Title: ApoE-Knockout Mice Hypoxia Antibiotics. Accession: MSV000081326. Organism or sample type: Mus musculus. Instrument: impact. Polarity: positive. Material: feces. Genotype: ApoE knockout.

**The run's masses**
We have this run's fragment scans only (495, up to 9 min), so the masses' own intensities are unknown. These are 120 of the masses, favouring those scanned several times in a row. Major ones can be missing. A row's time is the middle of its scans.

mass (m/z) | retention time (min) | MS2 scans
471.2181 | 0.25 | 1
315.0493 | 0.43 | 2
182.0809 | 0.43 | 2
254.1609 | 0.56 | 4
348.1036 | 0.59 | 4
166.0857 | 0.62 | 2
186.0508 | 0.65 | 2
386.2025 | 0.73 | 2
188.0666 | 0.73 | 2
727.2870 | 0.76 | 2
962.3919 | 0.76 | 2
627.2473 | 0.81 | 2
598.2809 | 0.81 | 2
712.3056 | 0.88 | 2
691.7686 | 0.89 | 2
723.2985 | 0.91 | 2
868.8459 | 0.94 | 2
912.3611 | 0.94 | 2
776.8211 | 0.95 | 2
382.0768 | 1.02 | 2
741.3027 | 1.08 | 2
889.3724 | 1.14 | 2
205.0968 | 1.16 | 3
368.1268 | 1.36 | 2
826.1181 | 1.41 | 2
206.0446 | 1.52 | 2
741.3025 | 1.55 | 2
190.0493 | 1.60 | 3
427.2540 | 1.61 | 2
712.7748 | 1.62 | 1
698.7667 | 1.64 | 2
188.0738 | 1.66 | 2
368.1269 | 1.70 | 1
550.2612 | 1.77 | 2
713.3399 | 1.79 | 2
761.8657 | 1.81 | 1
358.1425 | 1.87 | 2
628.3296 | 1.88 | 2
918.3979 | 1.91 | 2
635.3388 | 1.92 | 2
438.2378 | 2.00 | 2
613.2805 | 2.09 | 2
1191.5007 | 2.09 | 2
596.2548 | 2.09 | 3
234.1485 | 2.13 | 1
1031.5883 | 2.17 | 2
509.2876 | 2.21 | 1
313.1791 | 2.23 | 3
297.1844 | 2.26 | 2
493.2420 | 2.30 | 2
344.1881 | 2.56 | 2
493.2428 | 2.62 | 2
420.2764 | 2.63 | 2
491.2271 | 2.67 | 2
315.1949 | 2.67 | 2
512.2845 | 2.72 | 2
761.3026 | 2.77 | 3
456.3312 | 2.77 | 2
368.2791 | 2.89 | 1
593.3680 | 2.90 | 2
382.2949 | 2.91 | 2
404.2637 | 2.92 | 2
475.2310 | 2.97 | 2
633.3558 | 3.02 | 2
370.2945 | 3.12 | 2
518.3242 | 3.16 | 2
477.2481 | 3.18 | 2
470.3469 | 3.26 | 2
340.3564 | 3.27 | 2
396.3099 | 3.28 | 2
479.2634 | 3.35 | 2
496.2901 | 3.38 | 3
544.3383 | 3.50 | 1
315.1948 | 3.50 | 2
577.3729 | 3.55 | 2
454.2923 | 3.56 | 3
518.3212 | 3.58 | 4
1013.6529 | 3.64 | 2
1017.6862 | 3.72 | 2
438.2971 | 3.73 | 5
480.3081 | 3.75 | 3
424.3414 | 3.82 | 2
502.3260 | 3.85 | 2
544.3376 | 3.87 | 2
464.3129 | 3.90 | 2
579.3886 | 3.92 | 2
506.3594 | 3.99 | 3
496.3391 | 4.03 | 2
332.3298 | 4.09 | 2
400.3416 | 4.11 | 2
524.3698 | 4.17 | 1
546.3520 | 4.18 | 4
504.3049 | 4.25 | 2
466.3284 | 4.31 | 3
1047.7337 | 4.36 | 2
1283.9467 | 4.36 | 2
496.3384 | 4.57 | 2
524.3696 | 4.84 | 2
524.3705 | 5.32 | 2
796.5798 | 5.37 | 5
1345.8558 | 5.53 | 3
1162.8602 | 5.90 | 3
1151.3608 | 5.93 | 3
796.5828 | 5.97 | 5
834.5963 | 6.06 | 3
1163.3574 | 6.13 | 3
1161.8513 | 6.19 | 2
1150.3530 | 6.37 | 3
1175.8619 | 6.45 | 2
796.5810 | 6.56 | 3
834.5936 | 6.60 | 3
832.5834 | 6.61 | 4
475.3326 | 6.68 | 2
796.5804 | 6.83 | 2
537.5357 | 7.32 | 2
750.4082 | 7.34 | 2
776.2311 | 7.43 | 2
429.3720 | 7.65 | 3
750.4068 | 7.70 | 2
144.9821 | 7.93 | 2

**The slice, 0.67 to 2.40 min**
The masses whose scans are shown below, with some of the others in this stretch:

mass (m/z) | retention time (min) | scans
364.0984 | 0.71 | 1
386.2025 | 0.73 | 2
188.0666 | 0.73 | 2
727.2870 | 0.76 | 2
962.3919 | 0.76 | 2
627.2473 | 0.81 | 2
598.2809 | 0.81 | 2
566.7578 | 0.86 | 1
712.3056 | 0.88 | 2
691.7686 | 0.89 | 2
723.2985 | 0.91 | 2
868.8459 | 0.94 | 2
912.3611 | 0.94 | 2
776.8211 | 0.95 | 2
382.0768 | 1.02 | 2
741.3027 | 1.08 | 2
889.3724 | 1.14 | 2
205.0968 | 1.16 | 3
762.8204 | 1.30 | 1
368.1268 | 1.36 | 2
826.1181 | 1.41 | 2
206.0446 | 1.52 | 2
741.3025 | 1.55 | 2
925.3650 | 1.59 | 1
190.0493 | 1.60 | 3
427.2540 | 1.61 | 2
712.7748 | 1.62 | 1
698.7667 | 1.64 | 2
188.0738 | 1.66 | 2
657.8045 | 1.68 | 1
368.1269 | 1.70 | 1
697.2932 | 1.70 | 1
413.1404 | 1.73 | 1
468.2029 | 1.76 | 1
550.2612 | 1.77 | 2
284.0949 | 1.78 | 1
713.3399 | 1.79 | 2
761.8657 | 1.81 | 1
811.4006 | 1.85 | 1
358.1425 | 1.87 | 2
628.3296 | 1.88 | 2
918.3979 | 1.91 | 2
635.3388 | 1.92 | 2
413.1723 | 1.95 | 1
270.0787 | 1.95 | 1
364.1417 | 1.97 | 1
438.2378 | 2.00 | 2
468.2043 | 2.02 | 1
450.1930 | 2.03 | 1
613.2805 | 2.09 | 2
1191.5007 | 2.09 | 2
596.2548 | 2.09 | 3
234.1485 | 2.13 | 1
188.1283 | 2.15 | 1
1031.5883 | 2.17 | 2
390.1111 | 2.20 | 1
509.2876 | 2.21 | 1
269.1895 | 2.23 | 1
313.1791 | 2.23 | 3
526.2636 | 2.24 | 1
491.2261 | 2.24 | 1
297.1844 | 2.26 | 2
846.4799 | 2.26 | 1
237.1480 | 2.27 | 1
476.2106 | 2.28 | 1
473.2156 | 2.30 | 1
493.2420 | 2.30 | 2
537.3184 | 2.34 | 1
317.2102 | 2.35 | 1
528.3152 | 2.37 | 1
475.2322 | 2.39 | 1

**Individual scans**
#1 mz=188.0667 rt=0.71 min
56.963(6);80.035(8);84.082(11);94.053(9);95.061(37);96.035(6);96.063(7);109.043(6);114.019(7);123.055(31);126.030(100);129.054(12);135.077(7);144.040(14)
Ion formula probably C6H10N3O4+. May be an in-source fragment.
Assigned peaks: 95.061: C5H7N2+ loss of CH3NO4 | 114.019: C4H4NO3+ loss of C2H6N2O | 126.030: C4H4N3O2+ loss of C2H6O2 | 144.040: C4H6N3O3+ loss of C2H4O

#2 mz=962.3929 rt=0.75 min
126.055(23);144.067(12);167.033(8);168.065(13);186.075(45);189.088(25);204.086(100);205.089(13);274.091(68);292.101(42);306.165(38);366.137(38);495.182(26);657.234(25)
Low-mass fragments fit 168.065 C8H10NO3+, 126.055 C6H8NO2+.

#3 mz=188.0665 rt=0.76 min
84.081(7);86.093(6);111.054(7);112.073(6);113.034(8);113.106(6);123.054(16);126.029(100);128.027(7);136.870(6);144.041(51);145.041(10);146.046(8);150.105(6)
Ion formula probably C6H10N3O4+. May be an in-source fragment.
Assigned peaks: 84.081: C5H10N+ loss of CN2O4 | 111.054: C5H7N2O+ loss of CH3NO3 | 113.034: C4H5N2O2+ loss of C2H5NO2 | 126.029: C4H4N3O2+ loss of C2H6O2

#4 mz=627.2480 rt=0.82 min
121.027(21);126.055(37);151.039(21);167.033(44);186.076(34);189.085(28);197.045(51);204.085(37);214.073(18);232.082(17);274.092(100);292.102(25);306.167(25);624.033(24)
Low-mass fragments fit 126.055 C6H8NO2+.

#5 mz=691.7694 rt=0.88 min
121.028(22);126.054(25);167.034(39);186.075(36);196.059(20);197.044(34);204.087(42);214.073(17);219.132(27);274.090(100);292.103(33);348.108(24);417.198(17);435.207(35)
Unassigned.

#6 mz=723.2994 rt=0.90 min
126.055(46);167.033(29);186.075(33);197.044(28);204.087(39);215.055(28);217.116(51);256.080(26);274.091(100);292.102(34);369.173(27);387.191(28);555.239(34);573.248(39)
Low-mass fragments fit 126.055 C6H8NO2+.

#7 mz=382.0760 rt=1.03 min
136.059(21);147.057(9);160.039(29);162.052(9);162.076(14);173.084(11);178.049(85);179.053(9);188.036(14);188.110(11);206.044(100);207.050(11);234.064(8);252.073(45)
C16H16NO10+; most likely C16H15NO10 as [M+H]+. No structure assigned.
Assigned peaks: 136.059: C4H10NO4+ | 160.039: C9H6NO2+ | 178.049: C9H8NO3+ | 206.044: C10H8NO4+ loss of C6H8O6

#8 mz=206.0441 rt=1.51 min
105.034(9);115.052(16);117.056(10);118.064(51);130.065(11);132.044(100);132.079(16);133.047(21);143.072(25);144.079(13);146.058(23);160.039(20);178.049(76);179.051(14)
C10H8NO4+; most likely C10H7NO4 as [M+H]+. No structure assigned.
Structure candidates for C10H7NO4 [M+H]+, most likely first: xanthurenic acid, O=C(O)c1cc(O)c2cccc(O)c2n1 0.23 | 3-hydroxykynurenic acid, O=C(O)c1[nH]c2ccccc2c(=O)c1O 0.03 | something else 0.74
Assigned peaks: 105.034: C7H5O+ loss of C3H3NO3 | 117.056: C8H7N+• | 118.064: C8H8N+ loss of C2O4 | 132.044: C8H6NO+ loss of C2H2O3 | 160.039: C9H6NO2+ loss of CH2O2 | 178.049: C9H8NO3+ loss of CO

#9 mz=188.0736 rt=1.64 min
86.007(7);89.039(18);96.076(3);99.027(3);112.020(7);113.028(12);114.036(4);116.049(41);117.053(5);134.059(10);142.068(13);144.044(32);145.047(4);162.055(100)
Ion formula probably C8H14NO2S+. This spectrum alone may not be enough to confirm it. Some main peaks are unassigned, so the spectrum may be mixed.

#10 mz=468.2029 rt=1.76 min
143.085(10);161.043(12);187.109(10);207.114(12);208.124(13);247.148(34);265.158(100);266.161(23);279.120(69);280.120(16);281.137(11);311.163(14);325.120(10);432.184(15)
Low-mass fragments fit 143.085 C11H11+.

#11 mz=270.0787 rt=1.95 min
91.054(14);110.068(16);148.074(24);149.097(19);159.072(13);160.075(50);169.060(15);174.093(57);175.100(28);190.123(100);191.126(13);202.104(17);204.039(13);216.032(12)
C12H16NO4S+; most likely C12H15NO4S as [M+H]+. No structure assigned.

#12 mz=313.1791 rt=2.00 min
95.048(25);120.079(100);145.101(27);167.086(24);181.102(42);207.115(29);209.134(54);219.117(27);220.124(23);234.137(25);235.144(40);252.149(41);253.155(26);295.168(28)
Composition C20H25O3+; not identified further.

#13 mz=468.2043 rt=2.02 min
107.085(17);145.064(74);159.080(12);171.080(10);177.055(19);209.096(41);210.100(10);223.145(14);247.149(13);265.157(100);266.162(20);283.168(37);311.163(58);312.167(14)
Low-mass fragments fit 107.085 C8H11+.

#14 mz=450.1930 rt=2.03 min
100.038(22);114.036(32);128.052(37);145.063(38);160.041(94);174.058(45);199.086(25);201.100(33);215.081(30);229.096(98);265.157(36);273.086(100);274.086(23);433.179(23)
Low-mass fragments fit 100.038 C4H6NO2+.

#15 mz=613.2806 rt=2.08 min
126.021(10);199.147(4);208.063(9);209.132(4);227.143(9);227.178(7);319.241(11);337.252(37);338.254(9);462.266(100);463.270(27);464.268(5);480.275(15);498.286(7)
Tentatively 3-Sulfocholyltaurine, CC(CCC(=O)NCCS(=O)(=O)O)C1CCC2C3C(O)CC4CC(OS(=O)(=O)O)CCC4(C)C3CC(O)C12C or a related isomer (C26H45NO10S2, [M+NH4]+).
Structure candidates for C26H45NO10S2 [M+NH4]+, most likely first: 3-Sulfocholyltaurine, CC(CCC(=O)NCCS(=O)(=O)O)C1CCC2C3C(O)CC4CC(OS(=O)(=O)O)CCC4(C)C3CC(O)C12C 0.28 | CC(CCC(=O)NCCS(=O)(=O)O)C1CCC2C3C(OS(=O)(=O)O)CC4CC(O)CCC4(C)C3CC(O)C12C 0.14 | CC(CCC(=O)NCCS(=O)(=O)O)C1CCC2C3C(O)CC4CC(O)CCC4(C)C3CC(OS(=O)(=O)O)C12C (in silico) 0.03 | something else 0.55
Assigned peaks: 126.021: C2H8NO3S+ | 199.147: C15H19+ | 208.063: C7H14NO4S+ | 209.132: C16H17+ | 227.143: C16H19O+ | 227.178: C17H23+ | 480.275: C22H42NO10+ loss of C4H7NS2 | 498.286: C23H48NO6S2+ loss of C3HNO4

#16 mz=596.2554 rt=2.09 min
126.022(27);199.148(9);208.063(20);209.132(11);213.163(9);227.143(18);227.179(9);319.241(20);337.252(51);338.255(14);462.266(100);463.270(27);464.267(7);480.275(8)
Appears at about the same time as scan 15, and the two masses fit one molecule, C26H45NO10S2, as [M+NH4]+ there and [M+H]+ here. Tentatively 3-Sulfocholyltaurine, CC(CCC(=O)NCCS(=O)(=O)O)C1CCC2C3C(O)CC4CC(OS(=O)(=O)O)CCC4(C)C3CC(O)C12C or a related isomer (C26H45NO10S2, [M+H]+).
Structure candidates for C26H45NO10S2 [M+H]+, most likely first: 3-Sulfocholyltaurine, CC(CCC(=O)NCCS(=O)(=O)O)C1CCC2C3C(O)CC4CC(OS(=O)(=O)O)CCC4(C)C3CC(O)C12C 0.40 | CC(CCC(=O)NCCS(=O)(=O)O)C1CCC2C3C(OS(=O)(=O)O)CC4CC(O)CCC4(C)C3CC(O)C12C 0.13 | CC(CCC(=O)NCCS(=O)(=O)O)C1CCC2C3C(OS(=O)(=O)O)C(O)C4CC(O)CCC4(C)C3CCC12C 0.06 | something else 0.41
Assigned peaks: 126.022: C2H8NO3S+ | 199.148: C15H19+ | 208.063: C7H14NO4S+ | 209.132: C16H17+ | 213.163: C16H21+ | 227.143: C16H19O+ | 227.179: C17H23+ | 319.241: C24H31+ | 337.252: C24H33O+ | 464.267: C22H42NO7S+ loss of C4H4O3S | 480.275: C22H42NO10+ loss of C4H4S2

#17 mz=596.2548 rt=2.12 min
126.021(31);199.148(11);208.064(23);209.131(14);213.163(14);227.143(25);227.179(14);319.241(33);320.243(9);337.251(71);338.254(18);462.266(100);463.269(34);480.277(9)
Appears at about the same time as scan 15, and the two masses fit one molecule, C26H45NO10S2, as [M+NH4]+ there and [M+H]+ here. Tentatively 3-Sulfocholyltaurine, CC(CCC(=O)NCCS(=O)(=O)O)C1CCC2C3C(O)CC4CC(OS(=O)(=O)O)CCC4(C)C3CC(O)C12C or a related isomer (C26H45NO10S2, [M+H]+). Likely class: Steroids and steroid derivatives.
Structure candidates for C26H45NO10S2 [M+H]+, most likely first: 3-Sulfocholyltaurine, CC(CCC(=O)NCCS(=O)(=O)O)C1CCC2C3C(O)CC4CC(OS(=O)(=O)O)CCC4(C)C3CC(O)C12C 0.40 | CC(CCC(=O)NCCS(=O)(=O)O)C1CCC2C3C(OS(=O)(=O)O)CC4CC(O)CCC4(C)C3CC(O)C12C 0.13 | CC(CCC(=O)NCCS(=O)(=O)O)C1CCC2C3C(OS(=O)(=O)O)C(O)C4CC(O)CCC4(C)C3CCC12C 0.06 | something else 0.41
Assigned peaks: 126.021: C2H8NO3S+ | 199.148: C15H19+ | 208.064: C7H14NO4S+ | 209.131: C16H17+ | 213.163: C16H21+ | 227.143: C16H19O+ | 227.179: C17H23+ | 319.241: C24H31+ | 337.251: C24H33O+

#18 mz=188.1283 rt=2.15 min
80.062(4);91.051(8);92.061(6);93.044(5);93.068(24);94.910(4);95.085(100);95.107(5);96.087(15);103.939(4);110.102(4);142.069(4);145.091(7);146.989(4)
Composition C9H18NO3+; not identified further.
Assigned peaks: 95.085: C7H11+ loss of C2H7NO3

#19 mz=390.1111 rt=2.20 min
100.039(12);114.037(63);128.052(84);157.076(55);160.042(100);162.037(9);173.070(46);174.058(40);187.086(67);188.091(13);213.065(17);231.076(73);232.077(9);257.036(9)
Ion formula probably C18H20N3O5S+.
Assigned peaks: 100.039: C4H6NO2+ | 114.037: C5H8NS+ | 128.052: C6H10NS+ | 157.076: C10H9N2+ | 160.042: C6H10NO2S+ | 162.037: C9H8NS+ | 173.070: C10H9N2O+ | 174.058: C7H12NO2S+ | 187.086: C11H11N2O+ | 213.065: C12H9N2O2+ loss of C6H11NO3S | 231.076: C12H11N2O3+ loss of C6H9NO2S | 257.036: C13H9N2O2S+ loss of C5H11NO3

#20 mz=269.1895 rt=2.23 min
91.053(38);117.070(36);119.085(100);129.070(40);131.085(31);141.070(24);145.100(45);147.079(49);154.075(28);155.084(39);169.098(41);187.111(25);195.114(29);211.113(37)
Composition C19H25O+; not identified further.
Structure candidates, most likely first: 7a hydroxy dhea, CC12CCC3C(C(O)C=C4CC(O)CCC43C)C1CCC2=O as [M+H-2H2O]+ 0.07 | CC12CCC3C(C=CC4=CC=CCC43C)C1CCC2=O as [M+H]+ 0.04 | something else 0.89
Assigned peaks: 117.070: C9H9+ loss of C10H16O | 119.085: C9H11+ loss of C10H14O | 129.070: C10H9+ loss of C9H16O | 131.085: C10H11+ loss of C9H14O | 141.070: C11H9+ loss of C8H16O | 145.100: C11H13+ loss of C8H12O | 147.079: C10H11O+ loss of C9H14 | 155.084: C12H11+ loss of C7H14O | 187.111: C13H15O+ loss of C6H10

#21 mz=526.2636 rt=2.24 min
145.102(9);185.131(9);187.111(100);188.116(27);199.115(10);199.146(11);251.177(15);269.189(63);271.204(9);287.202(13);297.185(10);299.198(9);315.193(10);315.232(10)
Unknown.

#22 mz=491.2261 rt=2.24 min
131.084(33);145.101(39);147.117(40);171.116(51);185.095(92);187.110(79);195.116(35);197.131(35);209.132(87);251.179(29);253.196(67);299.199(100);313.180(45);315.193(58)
Ion formula probably C26H35O9+.
Assigned peaks: 131.084: C10H11+ | 145.101: C11H13+ | 147.117: C11H15+ | 171.116: C13H15+ | 185.095: C13H13O+ | 187.110: C13H15O+ | 195.116: C15H15+ | 197.131: C15H17+ | 209.132: C16H17+ | 251.179: C19H23+ | 299.199: C20H27O2+ loss of C6H8O7 | 313.180: C20H25O3+ loss of C6H10O6 | 315.193: C20H27O3+ loss of C6H8O6

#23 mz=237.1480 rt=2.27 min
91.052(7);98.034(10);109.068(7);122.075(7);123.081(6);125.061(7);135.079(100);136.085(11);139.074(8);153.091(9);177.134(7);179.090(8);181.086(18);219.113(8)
Ion formula probably C14H21O3+. This spectrum alone may not be enough to confirm it.
Assigned peaks: 135.079: C9H11O+ loss of C5H10O2 | 139.074: C8H11O2+ loss of C6H10O | 181.086: C10H13O3+ loss of C4H8

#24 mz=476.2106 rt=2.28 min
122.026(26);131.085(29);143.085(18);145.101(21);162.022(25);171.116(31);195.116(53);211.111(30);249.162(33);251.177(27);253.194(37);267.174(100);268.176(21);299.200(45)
Low-mass fragments fit 171.116 C13H15+, 145.101 C11H13+, 143.085 C11H11+, 131.085 C10H11+.

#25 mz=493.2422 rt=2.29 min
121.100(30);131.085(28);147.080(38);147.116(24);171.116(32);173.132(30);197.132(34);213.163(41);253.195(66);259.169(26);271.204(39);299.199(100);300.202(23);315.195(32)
Ion formula probably C26H37O9+.
Assigned peaks: 121.100: C9H13+ | 131.085: C10H11+ | 147.080: C10H11O+ | 147.116: C11H15+ | 171.116: C13H15+ | 173.132: C13H17+ | 197.132: C15H17+ | 213.163: C16H21+ | 253.195: C19H25+ | 259.169: C17H23O2+ | 271.204: C19H27O+ | 299.199: C20H27O2+ loss of C6H10O7 | 315.195: C20H27O3+ loss of C6H10O6

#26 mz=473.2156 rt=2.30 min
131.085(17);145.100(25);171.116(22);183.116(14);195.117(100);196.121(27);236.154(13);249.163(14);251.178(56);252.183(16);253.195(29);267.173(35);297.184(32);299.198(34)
Ion formula probably C26H33O8+.
Assigned peaks: 131.085: C10H11+ | 145.100: C11H13+ | 171.116: C13H15+ | 183.116: C14H15+ | 195.117: C15H15+ | 236.154: C18H20+• | 249.163: C19H21+ | 251.178: C19H23+ | 253.195: C19H25+ | 267.173: C19H23O+ | 297.184: C20H25O2+ loss of C6H8O6 | 299.198: C20H27O2+ loss of C6H6O6

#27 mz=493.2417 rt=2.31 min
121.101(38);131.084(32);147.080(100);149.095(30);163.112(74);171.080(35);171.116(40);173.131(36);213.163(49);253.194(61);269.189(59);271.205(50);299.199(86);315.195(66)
C26H37O9+; most likely C26H36O9 as [M+H]+. No structure assigned.
Assigned peaks: 121.101: C9H13+ | 131.084: C10H11+ | 147.080: C10H11O+ | 149.095: C10H13O+ | 163.112: C11H15O+ | 171.080: C12H11O+ | 171.116: C13H15+ | 173.131: C13H17+ | 213.163: C16H21+ | 253.194: C19H25+ | 269.189: C19H25O+ | 271.205: C19H27O+ | 299.199: C20H27O2+ loss of C6H10O7 | 315.195: C20H27O3+ loss of C6H10O6

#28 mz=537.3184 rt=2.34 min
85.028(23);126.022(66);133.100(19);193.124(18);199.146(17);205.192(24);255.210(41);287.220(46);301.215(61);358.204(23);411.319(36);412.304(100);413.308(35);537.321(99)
C25H49N2O8S+; most likely C25H48N2O8S as [M+H]+. No structure assigned. Likely class: Fatty Acyls. This scan alone may not settle the call.
Structure candidates for C25H48N2O8S [M+H]+, most likely first: C[N+](C)(C)CC(CC(=O)[O-])OC(=O)CCCCCCCCCCCCCCC(=O)NCCS(=O)(=O)O (in silico) 0.18 | something else 0.82
Assigned peaks: 85.028: C4H5O2+ | 126.022: C2H8NO3S+ | 133.100: C10H13+ | 193.124: C9H21O2S+ | 199.146: C15H19+ | 255.210: C19H27+ | 287.220: C16H31O4+ | 358.204: C18H32NO4S+ loss of C7H17NO4 | 411.319: C23H43N2O4+ loss of C2H6O4S | 412.304: C23H42NO5+ loss of C2H7NO3S

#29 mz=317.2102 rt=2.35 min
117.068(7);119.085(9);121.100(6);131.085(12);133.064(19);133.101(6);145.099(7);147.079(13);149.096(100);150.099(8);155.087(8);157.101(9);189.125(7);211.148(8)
Composition C20H29O3+; not identified further.
Assigned peaks: 119.085: C9H11+ loss of C11H18O3 | 121.100: C9H13+ loss of C11H16O3 | 131.085: C10H11+ loss of C10H18O3 | 133.064: C9H9O+ loss of C11H20O2 | 133.101: C10H13+ loss of C10H16O3 | 147.079: C10H11O+ loss of C10H18O2 | 149.096: C10H13O+ loss of C10H16O2 | 157.101: C12H13+ loss of C8H16O3 | 211.148: C16H19+ loss of C4H10O3

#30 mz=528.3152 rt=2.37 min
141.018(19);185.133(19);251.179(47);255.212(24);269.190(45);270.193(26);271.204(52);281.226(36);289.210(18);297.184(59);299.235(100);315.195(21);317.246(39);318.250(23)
Ion formula probably C27H46NO9+.
Structure candidates for C27H42O9 [M+NH4]+, most likely first: 17alpha-hydroxypregnanolone glucuronide, CC(=O)C1(O)CCC2C3CCC4CC(OC5OC(C(=O)O)C(O)C(O)C5O)CCC4(C)C3CCC21C 0.14 | something else 0.86
Assigned peaks: 141.018: C6H5O4+ | 185.133: C14H17+ | 251.179: C19H23+ | 269.190: C19H25O+ | 271.204: C19H27O+ | 281.226: C21H29+ | 299.235: C21H31O+ | 317.246: C21H33O2+

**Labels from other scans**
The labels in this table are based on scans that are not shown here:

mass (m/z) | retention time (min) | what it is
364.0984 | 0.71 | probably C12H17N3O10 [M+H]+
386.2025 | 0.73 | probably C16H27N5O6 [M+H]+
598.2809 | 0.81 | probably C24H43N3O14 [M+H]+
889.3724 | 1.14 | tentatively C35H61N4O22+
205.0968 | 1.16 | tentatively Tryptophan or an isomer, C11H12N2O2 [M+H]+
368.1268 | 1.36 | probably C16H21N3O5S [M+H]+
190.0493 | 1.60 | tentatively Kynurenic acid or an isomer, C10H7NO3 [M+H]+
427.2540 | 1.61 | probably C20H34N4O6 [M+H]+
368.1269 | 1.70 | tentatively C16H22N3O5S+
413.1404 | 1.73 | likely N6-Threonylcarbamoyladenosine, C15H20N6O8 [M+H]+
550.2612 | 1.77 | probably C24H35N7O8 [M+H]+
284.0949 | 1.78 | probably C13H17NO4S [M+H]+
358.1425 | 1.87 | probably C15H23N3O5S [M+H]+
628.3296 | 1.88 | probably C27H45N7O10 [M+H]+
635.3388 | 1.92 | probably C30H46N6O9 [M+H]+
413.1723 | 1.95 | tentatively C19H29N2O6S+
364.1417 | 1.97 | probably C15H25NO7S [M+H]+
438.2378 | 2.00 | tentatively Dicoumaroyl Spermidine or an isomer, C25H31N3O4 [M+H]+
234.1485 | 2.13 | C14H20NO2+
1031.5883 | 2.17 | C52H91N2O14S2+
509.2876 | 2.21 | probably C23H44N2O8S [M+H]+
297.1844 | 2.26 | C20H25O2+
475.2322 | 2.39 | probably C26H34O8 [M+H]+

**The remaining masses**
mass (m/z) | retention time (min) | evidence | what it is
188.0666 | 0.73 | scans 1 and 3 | tentatively C6H10N3O4+
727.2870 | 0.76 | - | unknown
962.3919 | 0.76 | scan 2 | unknown
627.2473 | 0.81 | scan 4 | unknown
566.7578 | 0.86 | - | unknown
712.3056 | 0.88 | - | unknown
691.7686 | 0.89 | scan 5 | unknown
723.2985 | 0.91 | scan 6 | unknown
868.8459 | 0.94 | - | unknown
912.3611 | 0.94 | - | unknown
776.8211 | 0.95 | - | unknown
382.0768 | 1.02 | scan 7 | probably C16H15NO10 [M+H]+
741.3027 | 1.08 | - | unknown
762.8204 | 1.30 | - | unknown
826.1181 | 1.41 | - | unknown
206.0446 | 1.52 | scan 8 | probably C10H7NO4 [M+H]+
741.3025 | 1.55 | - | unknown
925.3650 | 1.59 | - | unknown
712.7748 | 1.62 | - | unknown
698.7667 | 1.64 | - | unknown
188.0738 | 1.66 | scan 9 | tentatively C8H14NO2S+ (the spectrum may be mixed)
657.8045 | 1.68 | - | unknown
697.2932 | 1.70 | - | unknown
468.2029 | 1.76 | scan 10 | unknown
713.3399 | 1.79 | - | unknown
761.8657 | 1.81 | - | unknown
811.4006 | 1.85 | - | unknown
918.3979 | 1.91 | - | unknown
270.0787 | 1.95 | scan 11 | probably C12H15NO4S [M+H]+
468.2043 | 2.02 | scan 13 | unknown
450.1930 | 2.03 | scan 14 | unknown
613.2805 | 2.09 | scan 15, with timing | probably [M+NH4]+ of the molecule that gives 596.2548 (tentatively 3-Sulfocholyltaurine or an isomer)
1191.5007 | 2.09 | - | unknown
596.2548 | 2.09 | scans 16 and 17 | tentatively 3-Sulfocholyltaurine or an isomer, C26H45NO10S2 [M+H]+
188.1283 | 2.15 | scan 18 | C9H18NO3+
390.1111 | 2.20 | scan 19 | tentatively C18H20N3O5S+
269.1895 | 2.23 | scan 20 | C19H25O+
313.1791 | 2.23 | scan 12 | probably C20H25O3+
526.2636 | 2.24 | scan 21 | unknown
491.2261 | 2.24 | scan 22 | tentatively C26H35O9+
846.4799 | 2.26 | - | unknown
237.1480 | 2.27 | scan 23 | tentatively C14H21O3+
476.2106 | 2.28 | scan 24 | unknown
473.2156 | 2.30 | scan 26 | tentatively C26H33O8+
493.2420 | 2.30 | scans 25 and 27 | probably C26H36O9 [M+H]+
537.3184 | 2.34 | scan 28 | probably C25H48N2O8S [M+H]+
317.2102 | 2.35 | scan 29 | C20H29O3+
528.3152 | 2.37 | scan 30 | tentatively C27H46NO9+

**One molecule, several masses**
- At 2.09 min, 2 masses probably come from one molecule, tentatively 3-Sulfocholyltaurine or an isomer (C26H45NO10S2): 596.2548 [M+H]+ and 613.2805 [M+NH4]+.